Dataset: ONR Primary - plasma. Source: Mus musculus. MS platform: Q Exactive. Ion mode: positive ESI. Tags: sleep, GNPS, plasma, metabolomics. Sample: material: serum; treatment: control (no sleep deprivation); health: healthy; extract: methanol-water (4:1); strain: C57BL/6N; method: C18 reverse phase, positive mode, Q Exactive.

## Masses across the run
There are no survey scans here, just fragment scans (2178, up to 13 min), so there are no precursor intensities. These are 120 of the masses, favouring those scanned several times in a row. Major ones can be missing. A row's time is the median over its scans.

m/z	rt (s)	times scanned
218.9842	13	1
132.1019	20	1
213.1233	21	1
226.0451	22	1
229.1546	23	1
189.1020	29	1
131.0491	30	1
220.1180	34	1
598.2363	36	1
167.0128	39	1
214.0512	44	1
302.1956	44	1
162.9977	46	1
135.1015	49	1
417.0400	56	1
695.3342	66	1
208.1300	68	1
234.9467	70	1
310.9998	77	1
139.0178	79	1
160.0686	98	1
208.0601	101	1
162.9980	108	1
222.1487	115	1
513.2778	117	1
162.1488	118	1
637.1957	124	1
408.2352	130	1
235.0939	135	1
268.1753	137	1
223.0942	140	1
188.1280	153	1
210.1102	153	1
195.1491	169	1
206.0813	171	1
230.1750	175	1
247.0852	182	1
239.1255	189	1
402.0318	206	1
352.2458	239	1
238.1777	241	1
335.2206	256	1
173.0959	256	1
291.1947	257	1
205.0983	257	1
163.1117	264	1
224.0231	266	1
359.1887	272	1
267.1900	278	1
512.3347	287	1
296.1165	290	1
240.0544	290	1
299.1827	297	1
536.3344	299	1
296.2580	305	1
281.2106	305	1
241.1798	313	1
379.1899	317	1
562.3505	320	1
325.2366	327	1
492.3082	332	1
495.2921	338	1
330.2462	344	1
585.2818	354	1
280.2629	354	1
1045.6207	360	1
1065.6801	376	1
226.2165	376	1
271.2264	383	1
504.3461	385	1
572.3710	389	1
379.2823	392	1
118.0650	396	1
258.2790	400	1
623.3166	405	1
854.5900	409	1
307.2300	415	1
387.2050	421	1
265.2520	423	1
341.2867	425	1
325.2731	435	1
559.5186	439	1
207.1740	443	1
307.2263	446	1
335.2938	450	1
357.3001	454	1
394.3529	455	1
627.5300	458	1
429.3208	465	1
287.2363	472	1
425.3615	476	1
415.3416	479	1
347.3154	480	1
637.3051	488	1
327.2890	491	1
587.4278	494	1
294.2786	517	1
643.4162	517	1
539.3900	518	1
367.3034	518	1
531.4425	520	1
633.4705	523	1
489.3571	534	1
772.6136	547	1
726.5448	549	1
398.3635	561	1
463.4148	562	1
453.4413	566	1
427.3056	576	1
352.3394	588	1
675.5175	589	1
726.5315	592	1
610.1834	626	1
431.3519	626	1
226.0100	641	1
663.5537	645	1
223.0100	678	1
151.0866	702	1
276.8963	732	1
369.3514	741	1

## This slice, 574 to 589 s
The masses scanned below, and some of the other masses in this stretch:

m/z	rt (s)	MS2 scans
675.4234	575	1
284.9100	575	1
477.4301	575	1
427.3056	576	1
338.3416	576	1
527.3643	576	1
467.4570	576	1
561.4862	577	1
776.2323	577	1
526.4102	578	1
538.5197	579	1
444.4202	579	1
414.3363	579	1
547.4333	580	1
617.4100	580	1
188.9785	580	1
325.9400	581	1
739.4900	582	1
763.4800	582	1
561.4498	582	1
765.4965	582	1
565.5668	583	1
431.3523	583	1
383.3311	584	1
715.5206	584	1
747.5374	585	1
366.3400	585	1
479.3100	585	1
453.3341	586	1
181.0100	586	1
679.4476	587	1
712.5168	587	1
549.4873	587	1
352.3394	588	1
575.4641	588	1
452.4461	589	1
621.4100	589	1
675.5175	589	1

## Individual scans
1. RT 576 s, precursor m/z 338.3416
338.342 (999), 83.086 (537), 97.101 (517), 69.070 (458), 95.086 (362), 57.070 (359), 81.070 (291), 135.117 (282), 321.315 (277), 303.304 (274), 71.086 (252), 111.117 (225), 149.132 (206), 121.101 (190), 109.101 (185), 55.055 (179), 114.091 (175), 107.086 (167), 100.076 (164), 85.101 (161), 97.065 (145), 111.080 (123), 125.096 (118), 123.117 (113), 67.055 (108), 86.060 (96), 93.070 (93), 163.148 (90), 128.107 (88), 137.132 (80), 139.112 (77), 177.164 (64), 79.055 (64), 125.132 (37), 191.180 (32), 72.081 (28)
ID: Likely formula C22H43NO ([M+H]+, ion C22H44NO+). Likely class: Fatty Acyls.
Annotated peaks:
m/z 55.055 C4H7+
m/z 57.070 C4H9+
m/z 67.055 C5H7+
m/z 69.070 C5H9+
m/z 71.086 C5H11+
m/z 72.081 C4H10N+
m/z 79.055 C6H7+
m/z 81.070 C6H9+
m/z 83.086 C6H11+
m/z 85.101 C6H13+
m/z 86.060 C4H8NO+
m/z 93.070 C7H9+
m/z 95.086 C7H11+
m/z 97.065 C6H9O+
m/z 97.101 C7H13+
m/z 100.076 C5H10NO+
m/z 107.086 C8H11+
m/z 109.101 C8H13+
m/z 111.080 C7H11O+
m/z 111.117 C8H15+
m/z 114.091 C6H12NO+
m/z 121.101 C9H13+
m/z 123.117 C9H15+
m/z 125.096 C8H13O+
m/z 125.132 C9H17+
m/z 128.107 C7H14NO+
m/z 135.117 C10H15+
m/z 137.132 C10H17+
m/z 139.112 C9H15O+
m/z 149.132 C11H17+
m/z 163.148 C12H19+
m/z 177.164 C13H21+
m/z 303.304 C22H39+ (loss of H2O + NH3)
m/z 321.315 C22H41O+ (loss of NH3)
m/z 338.342 C22H44NO+ (precursor)

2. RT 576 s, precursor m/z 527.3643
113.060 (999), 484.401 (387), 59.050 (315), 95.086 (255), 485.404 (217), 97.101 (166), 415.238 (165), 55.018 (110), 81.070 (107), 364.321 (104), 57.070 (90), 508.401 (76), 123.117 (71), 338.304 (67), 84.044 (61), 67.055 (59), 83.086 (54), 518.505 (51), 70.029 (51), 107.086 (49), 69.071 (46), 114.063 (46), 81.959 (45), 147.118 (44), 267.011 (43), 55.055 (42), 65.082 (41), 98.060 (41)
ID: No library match. No confident formula. By mass alone: 123.117 C9H15+, 113.060 C6H9O2+, 97.101 C7H13+, 95.086 C7H11+, 84.044 C4H6NO+, 83.086 C6H11+, 81.070 C6H9+, 70.029 C3H4NO+, 67.055 C5H7+, 59.050 C3H7O+, 57.070 C4H9+, 55.018 C3H3O+.

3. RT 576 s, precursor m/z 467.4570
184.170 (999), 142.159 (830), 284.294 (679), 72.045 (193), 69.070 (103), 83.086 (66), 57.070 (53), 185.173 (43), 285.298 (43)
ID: The ion is C29H59N2O2+. This ion alone may not settle the call.
Annotated peaks:
m/z 57.070 C4H9+
m/z 69.070 C5H9+
m/z 72.045 C3H6NO+
m/z 83.086 C6H11+
m/z 142.159 C9H20N+
m/z 184.170 C11H22NO+
m/z 284.294 C18H38NO+

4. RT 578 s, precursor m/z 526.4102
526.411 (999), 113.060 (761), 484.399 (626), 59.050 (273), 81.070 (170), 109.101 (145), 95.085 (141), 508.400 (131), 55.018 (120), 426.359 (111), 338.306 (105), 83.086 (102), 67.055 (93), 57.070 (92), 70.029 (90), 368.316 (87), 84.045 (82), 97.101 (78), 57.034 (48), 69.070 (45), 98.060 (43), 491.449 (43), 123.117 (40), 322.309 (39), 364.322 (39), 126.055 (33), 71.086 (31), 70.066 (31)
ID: Best ion formula, uncertain: C30H56NO6+. Likely class: Fatty Acyls.
Annotated peaks:
m/z 55.018 C3H3O+
m/z 57.034 C3H5O+
m/z 57.070 C4H9+
m/z 59.050 C3H7O+
m/z 67.055 C5H7+
m/z 69.070 C5H9+
m/z 70.029 C3H4NO+
m/z 70.066 C4H8N+
m/z 71.086 C5H11+
m/z 81.070 C6H9+
m/z 83.086 C6H11+
m/z 84.045 C4H6NO+
m/z 95.085 C7H11+
m/z 97.101 C7H13+
m/z 98.060 C5H8NO+
m/z 109.101 C8H13+
m/z 113.060 C6H9O2+
m/z 123.117 C9H15+
m/z 126.055 C6H8NO2+
m/z 322.309 C21H40NO+
m/z 338.306 C21H40NO2+
m/z 364.322 C23H42NO2+
m/z 368.316 C22H42NO3+
m/z 426.359 C25H48NO4+
m/z 484.399 C28H54NO5+ (loss of C2H2O)
m/z 508.400 C30H54NO5+ (loss of H2O)
m/z 526.411 C30H56NO6+ (precursor)

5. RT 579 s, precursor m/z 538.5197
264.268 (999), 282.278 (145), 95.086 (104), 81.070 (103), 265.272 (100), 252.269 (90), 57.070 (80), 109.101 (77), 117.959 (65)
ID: [M+H]+ of Cer 18:1;O2/16:0, C34H67NO3 (rule-based lipid annotation).
Annotated peaks:
m/z 57.070 C4H9+
m/z 81.070 C6H9+
m/z 95.086 C7H11+
m/z 109.101 C8H13+
m/z 252.269 C17H34N+
m/z 264.268 C18H34N+
m/z 282.278 C18H36NO+

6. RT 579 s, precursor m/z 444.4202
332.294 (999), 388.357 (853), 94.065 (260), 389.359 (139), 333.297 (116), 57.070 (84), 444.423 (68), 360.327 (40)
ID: Best ion formula, uncertain: C30H54NO+.
Annotated peaks:
m/z 57.070 C4H9+
m/z 94.065 C6H8N+
m/z 332.294 C22H38NO+
m/z 360.327 C24H42NO+ (loss of C6H12)
m/z 388.357 C26H46NO+ (loss of C4H8)
m/z 444.423 C30H54NO+ (precursor)

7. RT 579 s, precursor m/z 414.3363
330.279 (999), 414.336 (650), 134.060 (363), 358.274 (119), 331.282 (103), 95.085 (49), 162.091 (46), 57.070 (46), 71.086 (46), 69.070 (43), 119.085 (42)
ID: The ion is C27H44NO2+.
Annotated peaks:
m/z 57.070 C4H9+
m/z 69.070 C5H9+
m/z 71.086 C5H11+
m/z 95.085 C7H11+
m/z 119.085 C9H11+
m/z 134.060 C8H8NO+
m/z 162.091 C10H12NO+
m/z 330.279 C22H36NO+ (loss of C5H8O)
m/z 358.274 C23H36NO2+ (loss of C4H8)
m/z 414.336 C27H44NO2+ (precursor)

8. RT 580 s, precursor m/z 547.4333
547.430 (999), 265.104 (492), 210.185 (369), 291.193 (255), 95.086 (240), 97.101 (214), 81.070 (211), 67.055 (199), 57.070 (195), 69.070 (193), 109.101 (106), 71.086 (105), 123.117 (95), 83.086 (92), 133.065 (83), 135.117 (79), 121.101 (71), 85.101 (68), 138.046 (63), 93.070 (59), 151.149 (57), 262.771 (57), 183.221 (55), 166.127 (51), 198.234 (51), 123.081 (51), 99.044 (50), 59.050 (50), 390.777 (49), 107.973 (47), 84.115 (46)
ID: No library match. No confident formula. By mass alone: 151.149 C11H19+, 135.117 C10H15+, 123.117 C9H15+, 121.101 C9H13+, 109.101 C8H13+, 99.044 C5H7O2+, 97.101 C7H13+, 95.086 C7H11+, 93.070 C7H9+, 85.101 C6H13+, 83.086 C6H11+, 81.070 C6H9+, 71.086 C5H11+, 69.070 C5H9+, 67.055 C5H7+, 59.050 C3H7O+, 57.070 C4H9+.

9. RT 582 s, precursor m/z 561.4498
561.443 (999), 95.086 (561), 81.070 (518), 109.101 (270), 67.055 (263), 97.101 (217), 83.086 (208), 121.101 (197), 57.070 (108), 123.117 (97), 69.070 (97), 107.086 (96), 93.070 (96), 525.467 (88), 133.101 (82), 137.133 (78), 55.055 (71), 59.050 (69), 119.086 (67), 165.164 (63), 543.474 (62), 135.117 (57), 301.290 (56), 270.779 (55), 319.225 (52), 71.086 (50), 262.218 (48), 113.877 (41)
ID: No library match. Tentative formulas, best first: C35H61O5+, score 0.75. Assuming C35H61O5+: fragment formulas: 301.290 C22H37+, 165.164 C12H21+, 137.133 C10H17+, 135.117 C10H15+, 133.101 C10H13+, 123.117 C9H15+, 121.101 C9H13+, 119.086 C9H11+, 109.101 C8H13+, 107.086 C8H11+, 97.101 C7H13+, 95.086 C7H11+, 93.070 C7H9+, 83.086 C6H11+, 81.070 C6H9+, 71.086 C5H11+, 69.070 C5H9+, 67.055 C5H7+, 59.050 C3H7O+, 57.070 C4H9+, 55.055 C4H7+.

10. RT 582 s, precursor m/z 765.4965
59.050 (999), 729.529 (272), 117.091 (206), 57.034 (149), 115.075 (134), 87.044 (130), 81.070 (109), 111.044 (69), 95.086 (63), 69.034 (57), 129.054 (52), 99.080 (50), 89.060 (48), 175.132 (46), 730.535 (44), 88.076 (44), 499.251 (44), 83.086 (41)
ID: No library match. No confident formula. By mass alone: 117.091 C6H13O2+, 115.075 C6H11O2+, 111.044 C6H7O2+, 99.080 C6H11O+, 95.086 C7H11+, 87.044 C4H7O2+, 81.070 C6H9+, 69.034 C4H5O+, 59.050 C3H7O+, 57.034 C3H5O+.

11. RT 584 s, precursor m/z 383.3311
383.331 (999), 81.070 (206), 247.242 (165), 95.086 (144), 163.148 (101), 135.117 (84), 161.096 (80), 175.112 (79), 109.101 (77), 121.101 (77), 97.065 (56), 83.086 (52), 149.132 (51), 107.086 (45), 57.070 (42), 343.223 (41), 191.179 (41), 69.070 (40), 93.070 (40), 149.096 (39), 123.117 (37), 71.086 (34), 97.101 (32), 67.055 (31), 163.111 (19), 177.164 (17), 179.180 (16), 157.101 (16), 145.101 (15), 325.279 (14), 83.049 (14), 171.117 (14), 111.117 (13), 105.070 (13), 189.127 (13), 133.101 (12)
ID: Likely formula C27H42O ([M+H]+, ion C27H43O+). Likely class: Steroids and steroid derivatives.
Structure candidates for C27H42O [M+H]+, most likely first:
3,5-cholestadien-7-one, CC(C)CCCC(C)C1CCC2C3C(=O)C=C4C=CCCC4(C)C3CCC12C (0.20)
CC(C)CCCC(C)C1CCC2C3=CC=C4CC(=O)CCC4(C)C3CCC21C (0.18)
none of these (0.62)
Annotated peaks:
m/z 57.070 C4H9+
m/z 67.055 C5H7+
m/z 69.070 C5H9+
m/z 71.086 C5H11+
m/z 81.070 C6H9+
m/z 83.049 C5H7O+
m/z 83.086 C6H11+
m/z 93.070 C7H9+
m/z 95.086 C7H11+
m/z 97.065 C6H9O+
m/z 97.101 C7H13+
m/z 105.070 C8H9+
m/z 107.086 C8H11+
m/z 109.101 C8H13+
m/z 111.117 C8H15+
m/z 121.101 C9H13+
m/z 123.117 C9H15+
m/z 133.101 C10H13+
m/z 135.117 C10H15+
m/z 145.101 C11H13+
m/z 149.096 C10H13O+
m/z 149.132 C11H17+
m/z 157.101 C12H13+
m/z 161.096 C11H13O+
m/z 163.111 C11H15O+
m/z 163.148 C12H19+
m/z 171.117 C13H15+
m/z 175.112 C12H15O+
m/z 177.164 C13H21+
m/z 179.180 C13H23+
m/z 189.127 C13H17O+
m/z 191.179 C14H23+
m/z 247.242 C18H31+
m/z 383.331 C27H43O+ (precursor)

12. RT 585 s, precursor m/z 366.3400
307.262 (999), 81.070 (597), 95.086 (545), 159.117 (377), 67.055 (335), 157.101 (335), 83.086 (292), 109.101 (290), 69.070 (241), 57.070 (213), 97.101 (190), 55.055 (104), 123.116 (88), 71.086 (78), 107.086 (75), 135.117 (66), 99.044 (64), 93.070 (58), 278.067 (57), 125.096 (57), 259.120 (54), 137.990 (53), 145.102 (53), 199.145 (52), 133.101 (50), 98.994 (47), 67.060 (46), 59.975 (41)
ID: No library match. No confident formula. By mass alone: 159.117 C12H15+, 157.101 C12H13+, 145.102 C11H13+, 135.117 C10H15+, 133.101 C10H13+, 125.096 C8H13O+, 123.116 C9H15+, 109.101 C8H13+, 107.086 C8H11+, 99.044 C5H7O2+, 97.101 C7H13+, 95.086 C7H11+, 93.070 C7H9+, 83.086 C6H11+, 81.070 C6H9+, 71.086 C5H11+, 69.070 C5H9+, 67.055 C5H7+, 57.070 C4H9+, 55.055 C4H7+.

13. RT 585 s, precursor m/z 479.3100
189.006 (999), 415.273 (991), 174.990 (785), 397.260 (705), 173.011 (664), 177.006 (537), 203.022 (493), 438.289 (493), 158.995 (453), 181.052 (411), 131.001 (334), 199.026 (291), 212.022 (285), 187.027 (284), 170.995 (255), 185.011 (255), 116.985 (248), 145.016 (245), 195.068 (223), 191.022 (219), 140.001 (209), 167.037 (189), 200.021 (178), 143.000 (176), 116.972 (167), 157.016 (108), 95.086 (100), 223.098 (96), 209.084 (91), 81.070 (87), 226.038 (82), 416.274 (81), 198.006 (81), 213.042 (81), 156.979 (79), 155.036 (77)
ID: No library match. No confident formula. By mass alone: 95.086 C7H11+, 81.070 C6H9+.

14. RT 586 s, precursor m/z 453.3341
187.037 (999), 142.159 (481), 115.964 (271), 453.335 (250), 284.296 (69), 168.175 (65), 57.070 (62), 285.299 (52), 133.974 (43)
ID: Best ion formula, uncertain: C28H46NaO3+. This ion alone may not settle the call.
Annotated peaks:
m/z 57.070 C4H9+
m/z 187.037 C9H8NaO3+
m/z 453.335 C28H46NaO3+ (precursor)

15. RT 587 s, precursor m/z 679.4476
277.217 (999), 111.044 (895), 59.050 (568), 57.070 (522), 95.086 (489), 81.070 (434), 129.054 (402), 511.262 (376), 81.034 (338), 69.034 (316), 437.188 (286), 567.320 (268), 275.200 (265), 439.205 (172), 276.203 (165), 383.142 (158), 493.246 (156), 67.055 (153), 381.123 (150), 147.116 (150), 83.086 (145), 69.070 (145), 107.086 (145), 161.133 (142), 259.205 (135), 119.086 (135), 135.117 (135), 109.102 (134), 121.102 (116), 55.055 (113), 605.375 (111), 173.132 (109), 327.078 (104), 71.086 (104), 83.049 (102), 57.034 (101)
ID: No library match. No confident formula. By mass alone: 173.132 C13H17+, 161.133 C12H17+, 147.116 C11H15+, 135.117 C10H15+, 129.054 C6H9O3+, 121.102 C9H13+, 119.086 C9H11+, 111.044 C6H7O2+, 109.102 C8H13+, 107.086 C8H11+, 95.086 C7H11+, 83.086 C6H11+, 83.049 C5H7O+, 81.070 C6H9+, 81.034 C5H5O+, 71.086 C5H11+, 69.070 C5H9+, 69.034 C4H5O+, 67.055 C5H7+, 59.050 C3H7O+, 57.070 C4H9+, 57.034 C3H5O+, 55.055 C4H7+.

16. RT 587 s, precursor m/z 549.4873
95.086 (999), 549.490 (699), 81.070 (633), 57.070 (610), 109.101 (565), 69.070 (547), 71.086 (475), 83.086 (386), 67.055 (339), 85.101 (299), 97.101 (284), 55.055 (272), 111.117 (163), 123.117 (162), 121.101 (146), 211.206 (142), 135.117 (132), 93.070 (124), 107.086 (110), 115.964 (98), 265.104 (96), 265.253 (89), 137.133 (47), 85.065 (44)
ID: The ion is C35H65O4+. Likely class: Glycerolipids.
Annotated peaks:
m/z 55.055 C4H7+
m/z 57.070 C4H9+
m/z 67.055 C5H7+
m/z 69.070 C5H9+
m/z 71.086 C5H11+
m/z 81.070 C6H9+
m/z 83.086 C6H11+
m/z 85.065 C5H9O+
m/z 85.101 C6H13+
m/z 93.070 C7H9+
m/z 95.086 C7H11+
m/z 97.101 C7H13+
m/z 107.086 C8H11+
m/z 109.101 C8H13+
m/z 111.117 C8H15+
m/z 121.101 C9H13+
m/z 123.117 C9H15+
m/z 135.117 C10H15+
m/z 137.133 C10H17+
m/z 211.206 C14H27O+
m/z 265.253 C18H33O+
m/z 549.490 C35H65O4+ (precursor)

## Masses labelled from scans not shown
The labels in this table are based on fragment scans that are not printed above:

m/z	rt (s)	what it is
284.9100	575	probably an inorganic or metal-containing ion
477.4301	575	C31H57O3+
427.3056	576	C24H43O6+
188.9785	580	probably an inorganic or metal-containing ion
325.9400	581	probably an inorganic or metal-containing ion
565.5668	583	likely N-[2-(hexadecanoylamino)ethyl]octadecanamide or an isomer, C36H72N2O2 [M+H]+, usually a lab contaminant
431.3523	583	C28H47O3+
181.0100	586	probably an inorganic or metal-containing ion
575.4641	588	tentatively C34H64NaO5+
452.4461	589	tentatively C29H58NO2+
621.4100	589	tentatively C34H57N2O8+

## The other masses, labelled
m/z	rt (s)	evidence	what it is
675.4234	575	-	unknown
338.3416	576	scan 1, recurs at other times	probably C22H43NO [M+H]+ (perhaps background, or a peak's tail)
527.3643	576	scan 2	unknown
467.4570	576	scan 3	probably C29H59N2O2+
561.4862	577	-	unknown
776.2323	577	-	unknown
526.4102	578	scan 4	tentatively C30H56NO6+
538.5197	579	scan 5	Cer 18:1;O2/16:0, C34H67NO3 [M+H]+
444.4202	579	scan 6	tentatively C30H54NO+
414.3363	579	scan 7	C27H44NO2+
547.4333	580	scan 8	unknown
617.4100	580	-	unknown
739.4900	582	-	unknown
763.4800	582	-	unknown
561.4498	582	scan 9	unknown
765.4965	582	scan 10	unknown
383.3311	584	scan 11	probably C27H42O [M+H]+
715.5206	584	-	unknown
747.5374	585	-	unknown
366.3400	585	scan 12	unknown
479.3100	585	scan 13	unknown
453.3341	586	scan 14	tentatively C28H46NaO3+
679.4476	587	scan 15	unknown
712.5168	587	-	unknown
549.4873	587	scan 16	C35H65O4+
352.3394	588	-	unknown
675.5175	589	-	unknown